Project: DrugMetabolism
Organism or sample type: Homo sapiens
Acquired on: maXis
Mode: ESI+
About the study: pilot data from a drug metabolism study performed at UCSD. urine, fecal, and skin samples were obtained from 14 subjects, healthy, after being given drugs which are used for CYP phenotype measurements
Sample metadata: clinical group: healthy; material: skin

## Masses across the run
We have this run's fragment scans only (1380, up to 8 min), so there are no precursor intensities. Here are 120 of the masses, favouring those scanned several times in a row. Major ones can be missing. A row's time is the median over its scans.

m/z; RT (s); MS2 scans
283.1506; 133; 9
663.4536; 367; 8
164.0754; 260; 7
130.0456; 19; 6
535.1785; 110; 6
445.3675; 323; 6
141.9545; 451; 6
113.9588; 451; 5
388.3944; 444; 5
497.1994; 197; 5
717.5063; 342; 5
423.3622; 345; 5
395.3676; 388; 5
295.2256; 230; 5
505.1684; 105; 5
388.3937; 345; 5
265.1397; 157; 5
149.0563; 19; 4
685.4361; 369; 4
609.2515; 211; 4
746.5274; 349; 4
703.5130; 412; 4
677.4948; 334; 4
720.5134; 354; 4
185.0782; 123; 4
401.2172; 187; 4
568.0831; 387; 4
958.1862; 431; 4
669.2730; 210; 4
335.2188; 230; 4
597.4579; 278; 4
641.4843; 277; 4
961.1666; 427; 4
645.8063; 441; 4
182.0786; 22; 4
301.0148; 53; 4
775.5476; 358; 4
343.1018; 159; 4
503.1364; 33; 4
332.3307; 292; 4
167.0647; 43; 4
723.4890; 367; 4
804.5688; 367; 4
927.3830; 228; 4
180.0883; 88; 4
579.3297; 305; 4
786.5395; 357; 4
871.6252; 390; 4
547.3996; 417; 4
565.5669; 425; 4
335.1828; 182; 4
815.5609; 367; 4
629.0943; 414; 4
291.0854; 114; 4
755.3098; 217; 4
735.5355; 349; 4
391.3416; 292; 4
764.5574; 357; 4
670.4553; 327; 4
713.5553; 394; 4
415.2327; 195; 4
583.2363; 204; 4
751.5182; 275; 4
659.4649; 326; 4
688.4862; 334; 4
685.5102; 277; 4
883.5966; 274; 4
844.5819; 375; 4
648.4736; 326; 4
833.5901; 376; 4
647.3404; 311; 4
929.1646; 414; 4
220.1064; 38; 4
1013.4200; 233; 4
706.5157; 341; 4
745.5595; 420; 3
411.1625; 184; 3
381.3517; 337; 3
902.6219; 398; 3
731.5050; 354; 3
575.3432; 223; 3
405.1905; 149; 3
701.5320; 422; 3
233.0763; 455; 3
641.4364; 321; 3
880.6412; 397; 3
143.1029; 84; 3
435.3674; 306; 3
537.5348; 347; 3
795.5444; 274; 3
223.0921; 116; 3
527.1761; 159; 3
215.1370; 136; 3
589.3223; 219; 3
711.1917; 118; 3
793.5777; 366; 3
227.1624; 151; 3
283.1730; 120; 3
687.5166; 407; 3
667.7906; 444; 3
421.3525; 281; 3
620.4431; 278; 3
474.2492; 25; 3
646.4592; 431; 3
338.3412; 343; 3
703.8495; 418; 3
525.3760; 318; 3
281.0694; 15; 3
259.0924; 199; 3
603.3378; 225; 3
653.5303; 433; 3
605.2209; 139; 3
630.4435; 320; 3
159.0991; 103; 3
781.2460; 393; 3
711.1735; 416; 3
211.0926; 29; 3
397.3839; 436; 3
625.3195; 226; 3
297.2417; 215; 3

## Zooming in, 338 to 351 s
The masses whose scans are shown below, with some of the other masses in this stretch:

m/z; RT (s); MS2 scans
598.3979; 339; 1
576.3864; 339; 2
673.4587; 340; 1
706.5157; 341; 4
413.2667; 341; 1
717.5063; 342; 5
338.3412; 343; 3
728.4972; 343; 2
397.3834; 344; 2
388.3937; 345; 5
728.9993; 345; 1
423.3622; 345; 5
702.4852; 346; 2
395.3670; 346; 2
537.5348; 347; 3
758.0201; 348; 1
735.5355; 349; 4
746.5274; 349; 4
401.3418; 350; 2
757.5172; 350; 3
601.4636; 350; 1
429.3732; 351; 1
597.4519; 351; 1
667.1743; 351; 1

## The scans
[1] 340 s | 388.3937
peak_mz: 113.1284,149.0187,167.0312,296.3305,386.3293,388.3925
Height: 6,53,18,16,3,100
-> The ion is C27H50N+.

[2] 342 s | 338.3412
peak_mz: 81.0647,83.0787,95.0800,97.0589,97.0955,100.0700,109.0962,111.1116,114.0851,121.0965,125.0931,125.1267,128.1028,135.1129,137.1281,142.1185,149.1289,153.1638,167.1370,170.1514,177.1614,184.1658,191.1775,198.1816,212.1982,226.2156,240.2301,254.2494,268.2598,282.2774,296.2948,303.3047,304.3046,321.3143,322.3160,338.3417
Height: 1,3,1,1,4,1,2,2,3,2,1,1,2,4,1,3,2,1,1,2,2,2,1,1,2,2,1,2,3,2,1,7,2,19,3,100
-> A weak lead: FA 22:1 amide, C22H43NO, [M+H]+. This scan alone may not settle the call. (p = 0.54).
Peak assignments:
153.1638 C11H21+
170.1514 C10H20NO+
177.1614 C13H21+
212.1982 C13H26NO+
226.2156 C14H28NO+
240.2301 C15H30NO+
254.2494 C16H32NO+
268.2598 C17H34NO+
282.2774 C18H36NO+
296.2948 C19H38NO+
303.3047 C22H39+
321.3143 C22H41O+
338.3417 precursor

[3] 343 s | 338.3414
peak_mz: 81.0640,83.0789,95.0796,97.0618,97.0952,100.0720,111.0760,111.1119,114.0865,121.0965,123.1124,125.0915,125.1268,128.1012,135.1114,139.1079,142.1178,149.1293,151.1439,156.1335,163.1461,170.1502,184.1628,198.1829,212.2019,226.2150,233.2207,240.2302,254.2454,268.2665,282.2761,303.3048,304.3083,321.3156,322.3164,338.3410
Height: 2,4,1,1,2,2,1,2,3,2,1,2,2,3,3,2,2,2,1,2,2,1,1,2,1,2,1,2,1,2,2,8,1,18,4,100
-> A weak lead: FA 22:1 amide, C22H43NO, [M+H]+. (p = 0.58).
Peak assignments:
163.1461 C12H19+
198.1829 C12H24NO+
212.2019 C13H26NO+
226.2150 C14H28NO+
240.2302 C15H30NO+
254.2454 C16H32NO+
282.2761 C18H36NO+
303.3048 C22H39+
321.3156 C22H41O+
338.3410 precursor

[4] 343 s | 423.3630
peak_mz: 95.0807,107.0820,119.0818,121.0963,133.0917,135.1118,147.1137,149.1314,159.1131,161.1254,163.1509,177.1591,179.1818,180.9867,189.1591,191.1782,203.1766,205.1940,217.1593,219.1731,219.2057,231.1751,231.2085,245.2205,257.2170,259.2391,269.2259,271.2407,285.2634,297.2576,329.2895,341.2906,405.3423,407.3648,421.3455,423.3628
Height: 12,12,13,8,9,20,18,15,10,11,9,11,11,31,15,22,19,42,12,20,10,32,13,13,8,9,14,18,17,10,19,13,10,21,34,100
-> Tentative composition C30H47O+.

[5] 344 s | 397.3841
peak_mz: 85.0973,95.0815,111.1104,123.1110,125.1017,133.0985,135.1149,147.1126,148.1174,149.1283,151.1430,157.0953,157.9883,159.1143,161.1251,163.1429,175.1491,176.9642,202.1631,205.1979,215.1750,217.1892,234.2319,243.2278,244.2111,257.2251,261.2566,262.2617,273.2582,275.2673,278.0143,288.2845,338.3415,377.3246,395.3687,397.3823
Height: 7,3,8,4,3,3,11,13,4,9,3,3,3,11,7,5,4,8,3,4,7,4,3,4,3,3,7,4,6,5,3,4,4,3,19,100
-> Tentative composition C29H49+. This scan alone may not settle the call.

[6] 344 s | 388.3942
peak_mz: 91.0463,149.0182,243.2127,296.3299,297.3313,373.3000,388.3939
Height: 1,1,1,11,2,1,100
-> [M]+ of C27H50N; probably N-Benzyldimethylstearyl ammonium, CCCCCCCCCCCCCCCCCC[N+](C)(C)Cc1ccccc1 or a near isomer. (p = 0.77). Likely class: Benzene and substituted derivatives. This scan alone may not settle the call.
Peak assignments:
296.3299 C20H42N+
388.3939 precursor

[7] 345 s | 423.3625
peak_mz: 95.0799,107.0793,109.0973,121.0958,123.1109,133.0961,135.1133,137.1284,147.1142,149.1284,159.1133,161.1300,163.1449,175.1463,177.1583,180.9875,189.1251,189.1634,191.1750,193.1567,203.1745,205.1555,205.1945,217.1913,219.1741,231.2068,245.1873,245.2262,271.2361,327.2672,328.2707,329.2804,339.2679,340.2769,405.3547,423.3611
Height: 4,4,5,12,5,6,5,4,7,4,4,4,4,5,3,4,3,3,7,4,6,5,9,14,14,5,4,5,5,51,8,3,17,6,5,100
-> C30H47O+; most likely C30H46O as [M+H]+. No structure assigned. (p = 0.84).
Peak assignments:
175.1463 C13H19+
189.1251 C13H17O+
189.1634 C14H21+
193.1567 C13H21O+
205.1945 C15H25+
219.1741 C15H23O+
245.1873 C17H25O+
245.2262 C18H29+
327.2672 C23H35O+
329.2804 C23H37O+
339.2679 C24H35O+
423.3611 precursor

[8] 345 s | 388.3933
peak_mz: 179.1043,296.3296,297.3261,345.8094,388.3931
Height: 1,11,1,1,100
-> [M]+ of C27H50N; probably N-Benzyldimethylstearyl ammonium, CCCCCCCCCCCCCCCCCC[N+](C)(C)Cc1ccccc1 or a near isomer. (p = 0.90).
Peak assignments:
296.3296 C20H42N+
388.3931 precursor

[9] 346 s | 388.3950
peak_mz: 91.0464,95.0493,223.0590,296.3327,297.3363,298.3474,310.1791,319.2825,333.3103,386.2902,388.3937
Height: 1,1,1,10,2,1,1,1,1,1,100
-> [M]+ of C27H50N; probably N-Benzyldimethylstearyl ammonium, CCCCCCCCCCCCCCCCCC[N+](C)(C)Cc1ccccc1 or a near isomer. (p = 0.83). Likely class: Benzene and substituted derivatives. This scan alone may not settle the call.
Peak assignments:
296.3327 C20H42N+
298.3474 C20H44N+
388.3937 precursor

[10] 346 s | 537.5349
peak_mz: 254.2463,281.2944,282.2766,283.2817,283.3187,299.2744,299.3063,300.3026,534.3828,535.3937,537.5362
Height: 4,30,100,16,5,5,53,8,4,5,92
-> [M+H]+ of C34H68N2O2; a weak lead is N-[2-(hexadecanoylamino)ethyl]hexadecanamide, CCCCCCCCCCCCCCCC(=O)NCCNC(=O)CCCCCCCCCCCCCCC or something close to it. (p = 0.65). Likely class: Fatty Acyls.
Peak assignments:
254.2463 C16H32NO+
281.2944 C18H37N2+
282.2766 C18H36NO+
299.3063 C18H39N2O+
537.5362 precursor

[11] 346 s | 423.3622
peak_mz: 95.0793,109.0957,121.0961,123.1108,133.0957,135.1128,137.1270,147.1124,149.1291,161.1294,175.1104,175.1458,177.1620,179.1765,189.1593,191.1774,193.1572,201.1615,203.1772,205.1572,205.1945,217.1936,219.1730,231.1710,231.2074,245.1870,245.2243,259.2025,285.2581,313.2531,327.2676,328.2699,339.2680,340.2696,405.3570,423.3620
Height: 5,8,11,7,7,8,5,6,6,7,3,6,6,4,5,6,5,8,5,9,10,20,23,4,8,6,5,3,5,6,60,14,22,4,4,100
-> C30H47O+; most likely C30H46O as [M+H]+. No structure assigned. (p = 0.84).
Peak assignments:
175.1104 C12H15O+
175.1458 C13H19+
177.1620 C13H21+
191.1774 C14H23+
193.1572 C13H21O+
201.1615 C15H21+
203.1772 C15H23+
205.1572 C14H21O+
205.1945 C15H25+
217.1936 C16H25+
219.1730 C15H23O+
231.1710 C16H23O+
231.2074 C17H27+
245.1870 C17H25O+
245.2243 C18H29+
259.2025 C18H27O+
285.2581 C21H33+
313.2531 C22H33O+
327.2676 C23H35O+
339.2680 C24H35O+
423.3620 precursor

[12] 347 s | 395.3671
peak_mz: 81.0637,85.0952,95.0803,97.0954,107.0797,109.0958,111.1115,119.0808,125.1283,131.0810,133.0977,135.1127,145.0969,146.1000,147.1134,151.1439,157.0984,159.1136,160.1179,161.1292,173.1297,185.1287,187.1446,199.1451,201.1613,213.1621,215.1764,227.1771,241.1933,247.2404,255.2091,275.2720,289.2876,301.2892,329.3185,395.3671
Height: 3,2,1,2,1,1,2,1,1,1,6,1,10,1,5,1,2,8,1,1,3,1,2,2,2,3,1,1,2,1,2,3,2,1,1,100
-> Tentative composition C29H47+. This scan alone may not settle the call.

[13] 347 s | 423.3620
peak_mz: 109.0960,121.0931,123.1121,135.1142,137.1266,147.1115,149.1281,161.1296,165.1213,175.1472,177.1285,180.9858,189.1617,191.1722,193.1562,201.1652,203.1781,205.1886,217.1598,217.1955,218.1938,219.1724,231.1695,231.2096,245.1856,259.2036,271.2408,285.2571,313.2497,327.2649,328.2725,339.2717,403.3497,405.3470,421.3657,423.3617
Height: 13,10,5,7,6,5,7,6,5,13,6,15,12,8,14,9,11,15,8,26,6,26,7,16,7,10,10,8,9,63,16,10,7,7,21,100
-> C30H47O+; most likely C30H46O as [M+H]+. No structure assigned. (p = 0.81).
Peak assignments:
175.1472 C13H19+
177.1285 C12H17O+
189.1617 C14H21+
193.1562 C13H21O+
203.1781 C15H23+
217.1598 C15H21O+
217.1955 C16H25+
219.1724 C15H23O+
231.2096 C17H27+
259.2036 C18H27O+
271.2408 C20H31+
285.2571 C21H33+
313.2497 C22H33O+
327.2649 C23H35O+
405.3470 C30H45+
423.3617 precursor

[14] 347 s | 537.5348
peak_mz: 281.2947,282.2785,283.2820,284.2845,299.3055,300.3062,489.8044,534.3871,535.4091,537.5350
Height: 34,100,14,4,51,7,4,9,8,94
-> [M+H]+ of C34H68N2O2; a weak lead is N-[2-(hexadecanoylamino)ethyl]hexadecanamide, CCCCCCCCCCCCCCCC(=O)NCCNC(=O)CCCCCCCCCCCCCCC or something close to it. (p = 0.65). Likely class: Fatty Acyls.
Peak assignments:
281.2947 C18H37N2+
282.2785 C18H36NO+
299.3055 C18H39N2O+
537.5350 precursor

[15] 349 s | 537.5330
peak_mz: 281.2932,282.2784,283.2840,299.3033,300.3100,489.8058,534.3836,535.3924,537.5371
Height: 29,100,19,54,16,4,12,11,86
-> [M+H]+ of C34H68N2O2; a weak lead is N-[2-(hexadecanoylamino)ethyl]hexadecanamide, CCCCCCCCCCCCCCCC(=O)NCCNC(=O)CCCCCCCCCCCCCCC or something close to it. (p = 0.64). Likely class: Fatty Acyls.
Peak assignments:
281.2932 C18H37N2+
282.2784 C18H36NO+
299.3033 C18H39N2O+
537.5371 precursor

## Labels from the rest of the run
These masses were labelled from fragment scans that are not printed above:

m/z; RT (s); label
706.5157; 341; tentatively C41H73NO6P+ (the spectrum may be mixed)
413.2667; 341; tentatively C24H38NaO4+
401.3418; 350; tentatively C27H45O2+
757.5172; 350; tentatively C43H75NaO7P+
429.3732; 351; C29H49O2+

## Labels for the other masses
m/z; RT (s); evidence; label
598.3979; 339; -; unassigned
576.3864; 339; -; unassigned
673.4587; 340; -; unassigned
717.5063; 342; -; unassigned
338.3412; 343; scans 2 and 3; tentatively FA 22:1 amide, C22H43NO [M+H]+, usually a lab contaminant
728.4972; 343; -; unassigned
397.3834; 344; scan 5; tentatively C29H49+
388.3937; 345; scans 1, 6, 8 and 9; likely N-Benzyldimethylstearyl ammonium or an isomer, C27H50N [M]+, usually a lab contaminant
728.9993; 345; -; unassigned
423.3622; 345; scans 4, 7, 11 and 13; probably C30H46O [M+H]+
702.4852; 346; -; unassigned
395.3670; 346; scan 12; tentatively C29H47+
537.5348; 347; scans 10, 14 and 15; tentatively N-[2-(hexadecanoylamino)ethyl]hexadecanamide or an isomer, C34H68N2O2 [M+H]+, usually a lab contaminant
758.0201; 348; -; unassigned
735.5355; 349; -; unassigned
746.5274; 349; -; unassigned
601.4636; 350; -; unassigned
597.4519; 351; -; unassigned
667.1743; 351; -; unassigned